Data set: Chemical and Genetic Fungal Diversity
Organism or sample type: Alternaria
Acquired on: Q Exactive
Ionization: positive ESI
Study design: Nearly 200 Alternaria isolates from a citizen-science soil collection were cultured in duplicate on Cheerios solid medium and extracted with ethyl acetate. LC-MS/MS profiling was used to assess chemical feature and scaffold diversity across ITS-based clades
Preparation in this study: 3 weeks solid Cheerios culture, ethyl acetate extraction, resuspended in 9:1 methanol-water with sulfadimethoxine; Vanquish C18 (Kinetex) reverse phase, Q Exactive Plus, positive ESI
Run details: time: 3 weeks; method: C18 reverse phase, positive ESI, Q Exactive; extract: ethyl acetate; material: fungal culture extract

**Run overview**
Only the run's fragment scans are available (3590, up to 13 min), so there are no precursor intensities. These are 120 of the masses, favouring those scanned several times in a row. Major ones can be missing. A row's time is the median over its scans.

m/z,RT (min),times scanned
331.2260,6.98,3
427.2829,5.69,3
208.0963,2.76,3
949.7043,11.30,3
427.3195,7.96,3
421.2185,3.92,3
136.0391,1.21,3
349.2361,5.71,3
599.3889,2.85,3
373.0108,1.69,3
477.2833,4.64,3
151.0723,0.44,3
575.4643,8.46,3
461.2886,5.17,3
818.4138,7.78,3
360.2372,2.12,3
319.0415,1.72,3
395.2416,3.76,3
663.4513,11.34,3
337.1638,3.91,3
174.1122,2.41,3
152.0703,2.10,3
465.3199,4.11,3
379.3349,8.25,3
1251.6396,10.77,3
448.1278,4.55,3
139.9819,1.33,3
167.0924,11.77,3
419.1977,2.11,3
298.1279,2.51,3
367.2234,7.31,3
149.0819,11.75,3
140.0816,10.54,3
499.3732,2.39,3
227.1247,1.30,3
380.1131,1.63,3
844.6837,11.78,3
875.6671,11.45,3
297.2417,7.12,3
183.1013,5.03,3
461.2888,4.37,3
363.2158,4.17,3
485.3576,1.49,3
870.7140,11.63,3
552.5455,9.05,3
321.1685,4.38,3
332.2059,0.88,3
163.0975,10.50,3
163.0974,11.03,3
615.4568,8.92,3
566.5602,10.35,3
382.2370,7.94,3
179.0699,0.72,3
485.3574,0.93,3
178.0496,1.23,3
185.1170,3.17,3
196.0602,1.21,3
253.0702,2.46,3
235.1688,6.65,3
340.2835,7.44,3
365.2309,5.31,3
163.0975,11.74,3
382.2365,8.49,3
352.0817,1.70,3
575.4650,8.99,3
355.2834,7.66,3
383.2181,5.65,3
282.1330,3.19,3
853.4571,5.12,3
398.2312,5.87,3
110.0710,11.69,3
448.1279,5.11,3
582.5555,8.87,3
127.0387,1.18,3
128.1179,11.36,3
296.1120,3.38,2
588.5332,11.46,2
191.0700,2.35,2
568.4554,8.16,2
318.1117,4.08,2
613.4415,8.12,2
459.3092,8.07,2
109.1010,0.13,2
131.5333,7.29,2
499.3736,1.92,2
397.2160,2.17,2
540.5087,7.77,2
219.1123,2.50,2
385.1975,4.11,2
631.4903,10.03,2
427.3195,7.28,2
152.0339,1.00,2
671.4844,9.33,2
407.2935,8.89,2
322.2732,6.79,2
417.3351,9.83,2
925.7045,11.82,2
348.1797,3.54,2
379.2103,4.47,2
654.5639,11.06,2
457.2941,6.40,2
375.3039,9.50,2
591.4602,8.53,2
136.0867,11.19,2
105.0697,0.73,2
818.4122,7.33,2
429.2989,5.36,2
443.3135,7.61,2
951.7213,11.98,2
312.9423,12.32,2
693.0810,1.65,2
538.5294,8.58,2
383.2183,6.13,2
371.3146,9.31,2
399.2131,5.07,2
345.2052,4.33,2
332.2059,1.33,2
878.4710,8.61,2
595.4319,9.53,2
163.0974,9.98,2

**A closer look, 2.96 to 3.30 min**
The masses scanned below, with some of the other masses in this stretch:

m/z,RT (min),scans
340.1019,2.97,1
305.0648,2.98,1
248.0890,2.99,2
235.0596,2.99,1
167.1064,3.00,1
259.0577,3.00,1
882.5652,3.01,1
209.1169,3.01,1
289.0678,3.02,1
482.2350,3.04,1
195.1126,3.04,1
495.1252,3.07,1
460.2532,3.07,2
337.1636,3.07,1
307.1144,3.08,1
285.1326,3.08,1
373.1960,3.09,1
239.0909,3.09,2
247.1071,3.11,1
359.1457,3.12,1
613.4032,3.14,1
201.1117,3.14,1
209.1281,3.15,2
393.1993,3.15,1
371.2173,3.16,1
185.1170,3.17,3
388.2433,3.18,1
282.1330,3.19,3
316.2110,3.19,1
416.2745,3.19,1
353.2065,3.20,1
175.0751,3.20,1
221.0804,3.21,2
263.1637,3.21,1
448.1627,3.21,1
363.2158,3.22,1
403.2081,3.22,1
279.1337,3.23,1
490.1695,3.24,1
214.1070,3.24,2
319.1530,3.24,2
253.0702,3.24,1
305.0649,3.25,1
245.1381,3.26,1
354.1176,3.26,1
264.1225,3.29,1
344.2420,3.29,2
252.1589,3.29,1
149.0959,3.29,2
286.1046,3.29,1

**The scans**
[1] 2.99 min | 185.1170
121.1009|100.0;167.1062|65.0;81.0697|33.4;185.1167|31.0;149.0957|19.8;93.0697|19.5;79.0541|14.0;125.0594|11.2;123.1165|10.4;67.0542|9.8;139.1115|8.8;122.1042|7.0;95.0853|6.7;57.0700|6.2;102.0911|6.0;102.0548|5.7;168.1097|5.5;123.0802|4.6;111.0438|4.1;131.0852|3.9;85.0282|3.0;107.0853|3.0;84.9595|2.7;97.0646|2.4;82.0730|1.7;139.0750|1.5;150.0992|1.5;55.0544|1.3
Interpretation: C10H17O3+; most likely C10H16O3 as [M+H]+. No structure assigned.
Peak formulas, by exact mass:
  185.1167: C10H17O3+ (precursor)
  167.1062: C10H15O2+
  149.0957: C10H13O+
  139.1115: C9H15O+
  125.0594: C7H9O2+
  123.1165: C9H15+
  123.0802: C8H11O+
  111.0438: C6H7O2+
  95.0853: C7H11+
  93.0697: C7H9+
  81.0697: C6H9+
  79.0541: C6H7+
  67.0542: C5H7+
  57.0700: C4H9+

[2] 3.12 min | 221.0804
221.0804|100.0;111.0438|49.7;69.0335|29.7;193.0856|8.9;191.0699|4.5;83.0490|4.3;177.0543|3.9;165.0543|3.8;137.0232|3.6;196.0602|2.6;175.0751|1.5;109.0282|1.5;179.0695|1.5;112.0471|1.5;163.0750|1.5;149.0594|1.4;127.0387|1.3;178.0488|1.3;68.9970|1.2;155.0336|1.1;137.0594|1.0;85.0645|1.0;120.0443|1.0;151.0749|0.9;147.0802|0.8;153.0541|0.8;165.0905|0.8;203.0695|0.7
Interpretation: Ion formula C12H13O4+; adduct and structure open.
Peak formulas, by exact mass:
  221.0804: C12H13O4+ (precursor)
  193.0856: C11H13O3+
  191.0699: C11H11O3+
  177.0543: C10H9O3+
  165.0543: C9H9O3+
  137.0232: C7H5O3+
  111.0438: C6H7O2+
  83.0490: C5H7O+
  69.0335: C4H5O+

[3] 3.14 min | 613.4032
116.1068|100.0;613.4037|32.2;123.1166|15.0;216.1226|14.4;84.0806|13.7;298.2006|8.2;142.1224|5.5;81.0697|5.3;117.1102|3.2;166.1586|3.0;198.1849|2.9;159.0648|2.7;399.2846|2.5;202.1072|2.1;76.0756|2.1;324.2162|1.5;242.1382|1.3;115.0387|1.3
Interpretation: Best ion formula, uncertain: C32H57N2O9+.
Peak formulas, by exact mass:
  613.4037: C32H57N2O9+ (precursor)
  298.2006: C16H28NO4+
  216.1226: C10H18NO4+
  142.1224: C8H16NO+
  123.1166: C9H15+
  116.1068: C6H14NO+
  84.0806: C5H10N+
  81.0697: C6H9+

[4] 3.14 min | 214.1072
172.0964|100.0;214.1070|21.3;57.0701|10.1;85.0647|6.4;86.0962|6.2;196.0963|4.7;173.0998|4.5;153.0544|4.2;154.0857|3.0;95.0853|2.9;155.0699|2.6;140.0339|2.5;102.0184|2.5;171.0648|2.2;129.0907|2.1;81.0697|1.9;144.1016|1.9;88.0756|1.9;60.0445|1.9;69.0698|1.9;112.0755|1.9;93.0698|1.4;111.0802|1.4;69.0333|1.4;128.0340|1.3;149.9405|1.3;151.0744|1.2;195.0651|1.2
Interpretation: Ion formula C10H16NO4+; adduct and structure open.
Peak formulas, by exact mass:
  214.1070: C10H16NO4+ (precursor)
  196.0963: C10H14NO3+
  172.0964: C8H14NO3+
  153.0544: C8H9O3+
  86.0962: C5H12N+
  85.0647: C5H9O+
  57.0701: C4H9+

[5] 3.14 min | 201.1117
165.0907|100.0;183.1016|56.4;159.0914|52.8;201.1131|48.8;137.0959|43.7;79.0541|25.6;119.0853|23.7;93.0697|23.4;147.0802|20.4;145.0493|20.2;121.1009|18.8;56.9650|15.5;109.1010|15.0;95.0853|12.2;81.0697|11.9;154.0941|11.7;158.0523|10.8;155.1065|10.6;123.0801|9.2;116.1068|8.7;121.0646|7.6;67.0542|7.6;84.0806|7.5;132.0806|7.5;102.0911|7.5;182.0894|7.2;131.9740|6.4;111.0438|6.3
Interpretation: C10H17O4+; most likely C10H16O4 as [M+H]+. No structure assigned.
Peak formulas, by exact mass:
  201.1131: C10H17O4+ (precursor)
  183.1016: C10H15O3+
  165.0907: C10H13O2+
  155.1065: C9H15O2+
  147.0802: C10H11O+
  145.0493: C6H9O4+
  137.0959: C9H13O+
  123.0801: C8H11O+
  121.0646: C8H9O+
  119.0853: C9H11+
  111.0438: C6H7O2+
  109.1010: C8H13+
  95.0853: C7H11+
  93.0697: C7H9+
  81.0697: C6H9+
  79.0541: C6H7+
  67.0542: C5H7+

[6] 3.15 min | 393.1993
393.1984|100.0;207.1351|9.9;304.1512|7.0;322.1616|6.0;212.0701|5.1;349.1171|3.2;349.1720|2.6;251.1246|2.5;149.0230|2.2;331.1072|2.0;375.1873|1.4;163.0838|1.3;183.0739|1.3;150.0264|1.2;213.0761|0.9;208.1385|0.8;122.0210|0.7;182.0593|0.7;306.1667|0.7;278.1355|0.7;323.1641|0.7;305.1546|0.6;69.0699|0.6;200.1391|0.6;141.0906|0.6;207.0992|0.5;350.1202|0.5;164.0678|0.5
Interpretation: Best ion formula, uncertain: C18H30N2NaO6+.
Peak formulas, by exact mass:
  393.1984: C18H30N2NaO6+ (precursor)
  375.1873: C18H28N2NaO5+
  349.1720: C16H26N2NaO5+
  322.1616: C15H25NNaO5+
  306.1667: C15H25NNaO4+
  304.1512: C15H23NNaO4+
  278.1355: C13H21NNaO4+
  251.1246: C12H20NaO4+
  212.0701: C13H10NO2+
  207.1351: C11H20NaO2+
  207.0992: C10H16NaO3+
  183.0739: C6H12N2NaO3+
  182.0593: C12H8NO+
  164.0678: C7H11NNaO2+
  163.0838: C7H12N2NaO+
  149.0230: C8H5O3+
  141.0906: C8H13O2+
  122.0210: C4H5NNaO2+
  69.0699: C5H9+

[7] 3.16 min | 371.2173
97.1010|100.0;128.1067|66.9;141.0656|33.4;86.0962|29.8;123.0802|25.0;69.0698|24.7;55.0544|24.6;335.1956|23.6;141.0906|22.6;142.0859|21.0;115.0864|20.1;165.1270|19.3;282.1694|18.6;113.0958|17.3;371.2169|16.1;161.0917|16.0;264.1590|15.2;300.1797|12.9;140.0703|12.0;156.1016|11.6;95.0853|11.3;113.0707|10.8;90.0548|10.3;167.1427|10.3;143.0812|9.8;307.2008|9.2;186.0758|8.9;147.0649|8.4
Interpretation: Neutral losses: 2 H2O to 335.1956. Ranked ion formulas (unconfirmed): C18H31N2O6+, score 0.82. The first would be C18H30N2O6 as [M+H]+. If C18H31N2O6+: peaks explained: 335.1956 C18H27N2O4+, 307.2008 C17H27N2O3+, 300.1797 C15H26NO5+, 282.1694 C15H24NO4+, 264.1590 C15H22NO3+, 186.0758 C8H12NO4+, 167.1427 C11H19O+, 165.1270 C11H17O+, 161.0917 C6H13N2O3+, 156.1016 C8H14NO2+, 147.0649 C6H11O4+, 143.0812 C6H11N2O2+, 142.0859 C7H12NO2+, 141.0906 C8H13O2+, 141.0656 C6H9N2O2+, 140.0703 C7H10NO2+, 128.1067 C7H14NO+, 123.0802 C8H11O+, 115.0864 C5H11N2O+, 113.0958 C7H13O+, 113.0707 C5H9N2O+, 97.1010 C7H13+, 95.0853 C7H11+, 90.0548 C3H8NO2+, 86.0962 C5H12N+, 69.0698 C5H9+, 55.0544 C4H7+.

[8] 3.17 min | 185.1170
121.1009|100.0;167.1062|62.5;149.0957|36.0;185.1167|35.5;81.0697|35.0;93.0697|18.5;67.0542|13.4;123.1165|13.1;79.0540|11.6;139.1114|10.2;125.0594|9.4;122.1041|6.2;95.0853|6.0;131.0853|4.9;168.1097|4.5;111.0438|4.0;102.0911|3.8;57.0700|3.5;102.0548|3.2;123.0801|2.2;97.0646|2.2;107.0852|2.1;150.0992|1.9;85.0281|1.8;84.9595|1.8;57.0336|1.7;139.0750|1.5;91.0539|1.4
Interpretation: C10H17O3+; most likely C10H16O3 as [M+H]+. No structure assigned.
Peak formulas, by exact mass:
  185.1167: C10H17O3+ (precursor)
  167.1062: C10H15O2+
  149.0957: C10H13O+
  139.1114: C9H15O+
  131.0853: C10H11+
  125.0594: C7H9O2+
  123.1165: C9H15+
  95.0853: C7H11+
  93.0697: C7H9+
  81.0697: C6H9+
  79.0540: C6H7+
  67.0542: C5H7+

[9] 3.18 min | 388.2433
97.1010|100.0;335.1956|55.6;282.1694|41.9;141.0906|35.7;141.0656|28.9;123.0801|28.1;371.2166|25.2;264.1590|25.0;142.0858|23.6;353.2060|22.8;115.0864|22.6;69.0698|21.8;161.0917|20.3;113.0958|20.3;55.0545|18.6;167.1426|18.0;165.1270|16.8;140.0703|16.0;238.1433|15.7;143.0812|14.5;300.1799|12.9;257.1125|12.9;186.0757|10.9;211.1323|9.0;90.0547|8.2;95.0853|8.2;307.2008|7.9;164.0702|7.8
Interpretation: C18H34N3O6+; most likely C18H30N2O6 as [M+NH4]+. No structure assigned.
Peak formulas, by exact mass:
  371.2166: C18H31N2O6+
  353.2060: C18H29N2O5+
  335.1956: C18H27N2O4+
  307.2008: C17H27N2O3+
  300.1799: C15H26NO5+
  282.1694: C15H24NO4+
  264.1590: C15H22NO3+
  257.1125: C11H17N2O5+
  238.1433: C13H20NO3+
  211.1323: C12H19O3+
  186.0757: C8H12NO4+
  167.1426: C11H19O+
  165.1270: C11H17O+
  164.0702: C9H10NO2+
  161.0917: C6H13N2O3+
  143.0812: C6H11N2O2+
  142.0858: C7H12NO2+
  141.0906: C8H13O2+
  141.0656: C6H9N2O2+
  140.0703: C7H10NO2+
  123.0801: C8H11O+
  115.0864: C5H11N2O+
  113.0958: C7H13O+
  97.1010: C7H13+
  95.0853: C7H11+
  90.0547: C3H8NO2+
  69.0698: C5H9+
  55.0545: C4H7+

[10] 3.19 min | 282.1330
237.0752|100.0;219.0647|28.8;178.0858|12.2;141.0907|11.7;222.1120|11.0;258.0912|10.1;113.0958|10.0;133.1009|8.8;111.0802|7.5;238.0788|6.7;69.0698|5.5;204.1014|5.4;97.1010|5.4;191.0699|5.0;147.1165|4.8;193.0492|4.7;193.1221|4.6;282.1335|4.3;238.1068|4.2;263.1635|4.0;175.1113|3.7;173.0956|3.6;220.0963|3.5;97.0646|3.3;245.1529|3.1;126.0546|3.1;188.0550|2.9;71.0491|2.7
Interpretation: C14H20NO5+; most likely C14H16O5 as [M+NH4]+. No structure assigned.
Peak formulas, by exact mass:
  282.1335: C14H20NO5+ (precursor)
  238.1068: C12H16NO4+
  237.0752: C12H13O5+
  222.1120: C12H16NO3+
  219.0647: C12H11O4+
  204.1014: C12H14NO2+
  193.1221: C12H17O2+
  193.0492: C10H9O4+
  191.0699: C11H11O3+
  178.0858: C10H12NO2+
  147.1165: C11H15+
  141.0907: C8H13O2+
  133.1009: C10H13+
  113.0958: C7H13O+
  111.0802: C7H11O+
  97.1010: C7H13+
  69.0698: C5H9+

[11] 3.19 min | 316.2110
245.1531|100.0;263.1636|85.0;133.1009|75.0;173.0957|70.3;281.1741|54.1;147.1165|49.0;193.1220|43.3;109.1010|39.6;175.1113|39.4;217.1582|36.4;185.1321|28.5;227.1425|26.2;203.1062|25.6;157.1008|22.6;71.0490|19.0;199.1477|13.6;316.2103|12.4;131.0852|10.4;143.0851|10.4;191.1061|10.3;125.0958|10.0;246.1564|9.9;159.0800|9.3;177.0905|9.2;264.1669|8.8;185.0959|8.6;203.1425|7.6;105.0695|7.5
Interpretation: C16H30NO5+; most likely C16H26O5 as [M+NH4]+. No structure assigned.
Peak formulas, by exact mass:
  316.2103: C16H30NO5+ (precursor)
  281.1741: C16H25O4+
  263.1636: C16H23O3+
  245.1531: C16H21O2+
  227.1425: C16H19O+
  217.1582: C15H21O+
  203.1425: C14H19O+
  203.1062: C13H15O2+
  199.1477: C15H19+
  185.1321: C14H17+
  185.0959: C13H13O+
  173.0957: C12H13O+
  159.0800: C11H11O+
  157.1008: C12H13+
  147.1165: C11H15+
  143.0851: C11H11+
  133.1009: C10H13+
  131.0852: C10H11+
  125.0958: C8H13O+
  109.1010: C8H13+
  105.0695: C8H9+
  71.0490: C4H7O+

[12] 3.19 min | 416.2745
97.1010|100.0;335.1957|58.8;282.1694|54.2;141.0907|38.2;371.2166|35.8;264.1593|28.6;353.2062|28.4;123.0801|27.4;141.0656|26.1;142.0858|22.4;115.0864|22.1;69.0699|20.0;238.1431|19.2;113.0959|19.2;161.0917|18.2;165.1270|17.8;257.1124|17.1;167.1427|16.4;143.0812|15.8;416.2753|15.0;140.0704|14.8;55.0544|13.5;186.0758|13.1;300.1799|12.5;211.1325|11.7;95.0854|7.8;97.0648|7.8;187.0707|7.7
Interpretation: Neutral losses: C2H7N to 371.2166. Ranked ion formulas (unconfirmed): C20H38N3O6+, score 0.53. The first would be C20H37N3O6 as [M+H]+. If C20H38N3O6+: fragment formulas: 371.2166 C18H31N2O6+, 353.2062 C18H29N2O5+, 335.1957 C18H27N2O4+, 300.1799 C15H26NO5+, 282.1694 C15H24NO4+, 257.1124 C11H17N2O5+, 238.1431 C13H20NO3+, 211.1325 C12H19O3+, 187.0707 C7H11N2O4+, 186.0758 C8H12NO4+, 167.1427 C11H19O+, 165.1270 C11H17O+, 161.0917 C6H13N2O3+, 143.0812 C6H11N2O2+, 142.0858 C7H12NO2+, 141.0907 C8H13O2+, 141.0656 C6H9N2O2+, 140.0704 C7H10NO2+, 123.0801 C8H11O+, 115.0864 C5H11N2O+, 113.0959 C7H13O+, 97.1010 C7H13+, 97.0648 C6H9O+, 95.0854 C7H11+, 69.0699 C5H9+, 55.0544 C4H7+.

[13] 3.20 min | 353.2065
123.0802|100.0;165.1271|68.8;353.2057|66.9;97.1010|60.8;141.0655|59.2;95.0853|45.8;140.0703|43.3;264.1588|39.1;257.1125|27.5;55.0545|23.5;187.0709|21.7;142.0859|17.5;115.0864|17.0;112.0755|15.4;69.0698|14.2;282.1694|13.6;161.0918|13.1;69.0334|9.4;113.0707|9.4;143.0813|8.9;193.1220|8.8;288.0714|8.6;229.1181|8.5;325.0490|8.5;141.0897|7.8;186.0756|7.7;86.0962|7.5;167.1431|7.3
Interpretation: Elutes with scan 9, and together they fit one molecule, C18H30N2O6, as [M+NH4]+ there and [M+H-H2O]+ here. That would make the ion C18H29N2O5+.
Peak formulas, by exact mass:
  353.2057: C18H29N2O5+ (precursor)
  282.1694: C15H24NO4+
  264.1588: C15H22NO3+
  257.1125: C11H17N2O5+
  229.1181: C10H17N2O4+
  193.1220: C12H17O2+
  187.0709: C7H11N2O4+
  186.0756: C8H12NO4+
  167.1431: C11H19O+
  165.1271: C11H17O+
  161.0918: C6H13N2O3+
  143.0813: C6H11N2O2+
  142.0859: C7H12NO2+
  141.0897: C8H13O2+
  141.0655: C6H9N2O2+
  140.0703: C7H10NO2+
  123.0802: C8H11O+
  115.0864: C5H11N2O+
  113.0707: C5H9N2O+
  112.0755: C6H10NO+
  97.1010: C7H13+
  95.0853: C7H11+
  86.0962: C5H12N+
  69.0698: C5H9+
  69.0334: C4H5O+
  55.0545: C4H7+

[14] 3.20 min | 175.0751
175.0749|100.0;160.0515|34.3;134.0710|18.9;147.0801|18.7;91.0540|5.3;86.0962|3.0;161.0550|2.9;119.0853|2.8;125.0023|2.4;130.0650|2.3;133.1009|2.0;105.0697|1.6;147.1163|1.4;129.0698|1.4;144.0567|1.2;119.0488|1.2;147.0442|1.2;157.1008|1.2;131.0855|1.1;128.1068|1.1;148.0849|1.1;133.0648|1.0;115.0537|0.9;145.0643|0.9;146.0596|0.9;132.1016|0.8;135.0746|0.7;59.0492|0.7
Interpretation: Ion formula C11H11O2+; adduct and structure open.
Peak formulas, by exact mass:
  175.0749: C11H11O2+ (precursor)
  160.0515: C10H8O2+•
  147.0801: C10H11O+
  129.0698: C10H9+
  119.0853: C9H11+
  105.0697: C8H9+
  91.0540: C7H7+

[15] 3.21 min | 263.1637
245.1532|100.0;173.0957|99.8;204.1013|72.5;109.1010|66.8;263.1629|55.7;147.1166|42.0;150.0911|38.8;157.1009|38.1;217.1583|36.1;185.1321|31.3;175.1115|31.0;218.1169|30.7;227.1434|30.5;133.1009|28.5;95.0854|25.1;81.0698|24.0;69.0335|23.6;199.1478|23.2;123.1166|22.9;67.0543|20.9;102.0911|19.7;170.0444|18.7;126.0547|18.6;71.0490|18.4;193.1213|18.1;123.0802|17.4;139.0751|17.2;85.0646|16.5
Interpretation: Ion formula C16H23O3+; adduct and structure open.
Peak formulas, by exact mass:
  263.1629: C16H23O3+ (precursor)
  245.1532: C16H21O2+
  227.1434: C16H19O+
  217.1583: C15H21O+
  199.1478: C15H19+
  193.1213: C12H17O2+
  185.1321: C14H17+
  175.1115: C12H15O+
  173.0957: C12H13O+
  157.1009: C12H13+
  147.1166: C11H15+
  139.0751: C8H11O2+
  133.1009: C10H13+
  123.1166: C9H15+
  123.0802: C8H11O+
  109.1010: C8H13+
  95.0854: C7H11+
  85.0646: C5H9O+
  81.0698: C6H9+
  71.0490: C4H7O+
  69.0335: C4H5O+
  67.0543: C5H7+

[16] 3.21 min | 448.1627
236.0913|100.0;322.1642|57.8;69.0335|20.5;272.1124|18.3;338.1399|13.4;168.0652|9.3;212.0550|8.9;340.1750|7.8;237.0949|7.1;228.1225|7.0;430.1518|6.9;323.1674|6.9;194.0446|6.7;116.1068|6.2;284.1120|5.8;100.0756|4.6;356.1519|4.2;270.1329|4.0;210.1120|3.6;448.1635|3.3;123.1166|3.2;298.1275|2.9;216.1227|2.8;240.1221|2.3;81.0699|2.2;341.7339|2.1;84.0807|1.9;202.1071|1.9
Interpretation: Low-mass fragments fit 168.0652 C8H10NO3+, 116.1068 C6H14NO+, 69.0335 C4H5O+. Ranked ion formulas (unconfirmed): C21H27N3O6P+, score 0.49.

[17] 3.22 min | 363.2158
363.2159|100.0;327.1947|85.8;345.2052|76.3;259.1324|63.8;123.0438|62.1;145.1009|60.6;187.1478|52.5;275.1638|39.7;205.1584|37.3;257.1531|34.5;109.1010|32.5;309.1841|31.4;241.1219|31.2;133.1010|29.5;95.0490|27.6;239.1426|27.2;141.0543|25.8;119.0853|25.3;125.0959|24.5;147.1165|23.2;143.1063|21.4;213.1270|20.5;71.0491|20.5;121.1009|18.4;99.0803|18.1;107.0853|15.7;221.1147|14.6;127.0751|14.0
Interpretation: Ion formula C21H31O5+; adduct and structure open.
Peak formulas, by exact mass:
  363.2159: C21H31O5+ (precursor)
  345.2052: C21H29O4+
  327.1947: C21H27O3+
  309.1841: C21H25O2+
  275.1638: C17H23O3+
  259.1324: C16H19O3+
  257.1531: C17H21O2+
  213.1270: C15H17O+
  205.1584: C14H21O+
  187.1478: C14H19+
  147.1165: C11H15+
  145.1009: C11H13+
  143.1063: C8H15O2+
  141.0543: C7H9O3+
  133.1010: C10H13+
  127.0751: C7H11O2+
  125.0959: C8H13O+
  123.0438: C7H7O2+
  119.0853: C9H11+
  109.1010: C8H13+
  107.0853: C8H11+
  99.0803: C6H11O+
  95.0490: C6H7O+
  71.0491: C4H7O+

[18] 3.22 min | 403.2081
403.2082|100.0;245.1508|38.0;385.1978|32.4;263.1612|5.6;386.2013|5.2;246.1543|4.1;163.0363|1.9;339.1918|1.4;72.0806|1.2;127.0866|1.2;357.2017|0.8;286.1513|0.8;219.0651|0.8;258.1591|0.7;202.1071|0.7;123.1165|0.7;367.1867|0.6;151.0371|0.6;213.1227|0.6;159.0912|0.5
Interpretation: C21H32NaO6+; most likely C21H32O6 as [M+Na]+. No structure assigned.
Peak formulas, by exact mass:
  403.2082: C21H32NaO6+ (precursor)
  385.1978: C21H30NaO5+
  263.1612: C14H24NaO3+
  245.1508: C14H22NaO2+
  163.0363: C7H8NaO3+

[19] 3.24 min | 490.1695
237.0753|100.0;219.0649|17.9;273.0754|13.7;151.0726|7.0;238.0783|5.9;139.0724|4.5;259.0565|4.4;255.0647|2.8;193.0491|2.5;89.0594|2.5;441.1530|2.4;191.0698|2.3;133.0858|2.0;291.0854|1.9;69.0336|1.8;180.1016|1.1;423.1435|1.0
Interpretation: Ion formula C24H28NO10+; adduct and structure open.
Peak formulas, by exact mass:
  273.0754: C15H13O5+
  237.0753: C12H13O5+
  219.0649: C12H11O4+

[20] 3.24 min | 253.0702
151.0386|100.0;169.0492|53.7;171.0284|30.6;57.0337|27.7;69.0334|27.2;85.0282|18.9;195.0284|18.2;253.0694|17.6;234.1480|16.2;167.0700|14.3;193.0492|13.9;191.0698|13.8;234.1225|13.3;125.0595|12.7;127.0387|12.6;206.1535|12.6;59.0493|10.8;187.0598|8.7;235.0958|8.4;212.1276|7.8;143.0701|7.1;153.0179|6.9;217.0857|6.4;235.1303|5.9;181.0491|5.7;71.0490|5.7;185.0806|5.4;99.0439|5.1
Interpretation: C12H13O6+; most likely C12H12O6 as [M+H]+. No structure assigned.
Chance of each structure for C12H12O6 [M+H]+:
  1-(2,4,6-trihydroxyphenyl)hexane-1,3,5-trione, CC(=O)CC(=O)CC(=O)c1c(O)cc(O)cc1O (16%)
  2,4,6-triacetylcyclohexane-1,3,5-trione, CC(=O)C1C(=O)C(C(C)=O)C(=O)C(C(C)=O)C1=O (4%)
  not listed (80%)
Peak formulas, by exact mass:
  253.0694: C12H13O6+ (precursor)
  195.0284: C9H7O5+
  193.0492: C10H9O4+
  191.0698: C11H11O3+
  187.0598: C8H11O5+
  181.0491: C9H9O4+
  171.0284: C7H7O5+
  169.0492: C8H9O4+
  167.0700: C9H11O3+
  153.0179: C7H5O4+
  151.0386: C8H7O3+
  127.0387: C6H7O3+
  125.0595: C7H9O2+
  99.0439: C5H7O2+
  85.0282: C4H5O2+
  71.0490: C4H7O+
  69.0334: C4H5O+
  59.0493: C3H7O+
  57.0337: C3H5O+

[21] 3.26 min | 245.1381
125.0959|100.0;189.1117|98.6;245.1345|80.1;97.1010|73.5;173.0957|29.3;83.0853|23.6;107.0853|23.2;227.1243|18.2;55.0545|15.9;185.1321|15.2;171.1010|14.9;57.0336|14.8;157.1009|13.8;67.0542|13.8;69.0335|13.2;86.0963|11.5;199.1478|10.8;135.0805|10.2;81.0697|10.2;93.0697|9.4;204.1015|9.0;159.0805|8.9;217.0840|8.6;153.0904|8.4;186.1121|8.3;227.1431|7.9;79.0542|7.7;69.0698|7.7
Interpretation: Neutral losses: C6H10O5 to 83.0853. Low-mass fragments fit 171.1010 C9H15O3+, 125.0959 C8H13O+, 107.0853 C8H11+, 97.1010 C7H13+, 93.0697 C7H9+, 86.0963 C5H12N+, 83.0853 C6H11+, 81.0697 C6H9+, 79.0542 C6H7+, 69.0698 C5H9+, 69.0335 C4H5O+, 67.0542 C5H7+, 57.0336 C3H5O+, 55.0545 C4H7+.

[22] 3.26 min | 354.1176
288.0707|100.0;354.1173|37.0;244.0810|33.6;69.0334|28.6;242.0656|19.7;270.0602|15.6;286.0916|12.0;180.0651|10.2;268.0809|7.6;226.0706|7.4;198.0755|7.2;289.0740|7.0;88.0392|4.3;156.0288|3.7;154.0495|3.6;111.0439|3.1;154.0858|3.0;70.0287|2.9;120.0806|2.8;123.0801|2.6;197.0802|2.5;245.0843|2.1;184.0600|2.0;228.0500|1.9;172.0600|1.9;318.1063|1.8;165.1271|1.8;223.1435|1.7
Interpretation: C16H20NO8+; most likely C16H19NO8 as [M+H]+. No structure assigned.
Peak formulas, by exact mass:
  354.1173: C16H20NO8+ (precursor)
  288.0707: C11H14NO8+
  286.0916: C12H16NO7+
  270.0602: C11H12NO7+
  268.0809: C12H14NO6+
  244.0810: C10H14NO6+
  242.0656: C10H12NO6+
  226.0706: C10H12NO5+
  198.0755: C9H12NO4+
  180.0651: C9H10NO3+
  88.0392: C3H6NO2+
  69.0334: C4H5O+

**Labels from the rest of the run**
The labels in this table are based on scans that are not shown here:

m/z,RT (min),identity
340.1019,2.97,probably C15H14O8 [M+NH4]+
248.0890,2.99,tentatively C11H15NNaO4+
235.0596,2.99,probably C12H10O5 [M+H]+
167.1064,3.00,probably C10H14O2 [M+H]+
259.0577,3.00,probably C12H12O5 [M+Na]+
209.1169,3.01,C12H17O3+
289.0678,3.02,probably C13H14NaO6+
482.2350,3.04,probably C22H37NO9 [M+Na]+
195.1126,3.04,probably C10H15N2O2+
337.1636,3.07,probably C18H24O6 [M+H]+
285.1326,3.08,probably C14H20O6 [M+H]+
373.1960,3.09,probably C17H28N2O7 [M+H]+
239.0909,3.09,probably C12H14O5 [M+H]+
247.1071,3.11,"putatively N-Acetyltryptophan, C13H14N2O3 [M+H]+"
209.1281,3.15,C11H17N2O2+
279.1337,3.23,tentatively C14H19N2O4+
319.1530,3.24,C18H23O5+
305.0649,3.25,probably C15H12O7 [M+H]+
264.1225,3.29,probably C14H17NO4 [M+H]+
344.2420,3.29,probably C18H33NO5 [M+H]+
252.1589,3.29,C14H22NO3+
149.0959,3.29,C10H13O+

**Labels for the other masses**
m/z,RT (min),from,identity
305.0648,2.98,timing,probably [M+H-H2O]+ of the molecule that gives 340.1019 (C15H14O8)
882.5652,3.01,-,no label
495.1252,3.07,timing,probably [2M+Na]+ of the molecule that gives 259.0577 (C12H12O5)
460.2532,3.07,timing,probably [M+H]+ of the molecule that gives 482.2350 (C22H37NO9)
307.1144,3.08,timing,probably [M+Na]+ of the molecule that gives 285.1326 (C14H20O6)
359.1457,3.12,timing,probably [M+Na]+ of the molecule that gives 337.1636 (C18H24O6)
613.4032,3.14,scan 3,tentatively C32H57N2O9+
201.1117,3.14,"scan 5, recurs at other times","probably C10H16O4 [M+H]+ (perhaps background, or a peak's tail)"
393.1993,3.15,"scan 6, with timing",probably [M+Na]+ of the molecule that gives 388.2433 (C18H30N2O6)
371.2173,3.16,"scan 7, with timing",probably [M+H]+ of the molecule that gives 388.2433 (C18H30N2O6)
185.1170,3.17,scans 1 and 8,probably C10H16O3 [M+H]+
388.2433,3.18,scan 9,probably C18H30N2O6 [M+NH4]+
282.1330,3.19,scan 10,probably C14H16O5 [M+NH4]+
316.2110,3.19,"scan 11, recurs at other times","probably C16H26O5 [M+NH4]+ (perhaps background, or a peak's tail)"
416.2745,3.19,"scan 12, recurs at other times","no label (perhaps background, or a peak's tail)"
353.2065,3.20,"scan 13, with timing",probably [M+H-H2O]+ of the molecule that gives 388.2433 (C18H30N2O6)
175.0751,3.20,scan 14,C11H11O2+
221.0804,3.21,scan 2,C12H13O4+
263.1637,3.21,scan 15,C16H23O3+
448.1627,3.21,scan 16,no label
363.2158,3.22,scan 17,C21H31O5+
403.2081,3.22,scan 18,probably C21H32O6 [M+Na]+
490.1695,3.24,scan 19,C24H28NO10+
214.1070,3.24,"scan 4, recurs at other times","C10H16NO4+ (perhaps background, or a peak's tail)"
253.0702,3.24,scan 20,probably C12H12O6 [M+H]+
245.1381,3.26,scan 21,no label
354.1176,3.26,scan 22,probably C16H19NO8 [M+H]+
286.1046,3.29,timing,probably [M+Na]+ of the molecule that gives 264.1225 (C14H17NO4)

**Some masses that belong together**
- At 2.97 min, 2 masses probably come from one molecule, C15H14O8: 340.1019 [M+NH4]+ and 305.0648 [M+H-H2O]+.
- At 3.00 min, 2 masses probably come from one molecule, C12H12O5: 259.0577 [M+Na]+ and 495.1252 [2M+Na]+.
- At 3.04 min, 2 masses probably come from one molecule, C22H37NO9: 482.2350 [M+Na]+ and 460.2532 [M+H]+.
- At 3.07 min, 2 masses probably come from one molecule, C18H24O6: 337.1636 [M+H]+ and 359.1457 [M+Na]+.
- At 3.08 min, 2 masses probably come from one molecule, C14H20O6: 285.1326 [M+H]+ and 307.1144 [M+Na]+.
- At 3.18 min, 4 masses probably come from one molecule, C18H30N2O6: 388.2433 [M+NH4]+, 371.2173 [M+H]+, 393.1993 [M+Na]+ and 353.2065 [M+H-H2O]+.
- At 3.29 min, 2 masses probably come from one molecule, C14H17NO4: 264.1225 [M+H]+ and 286.1046 [M+Na]+.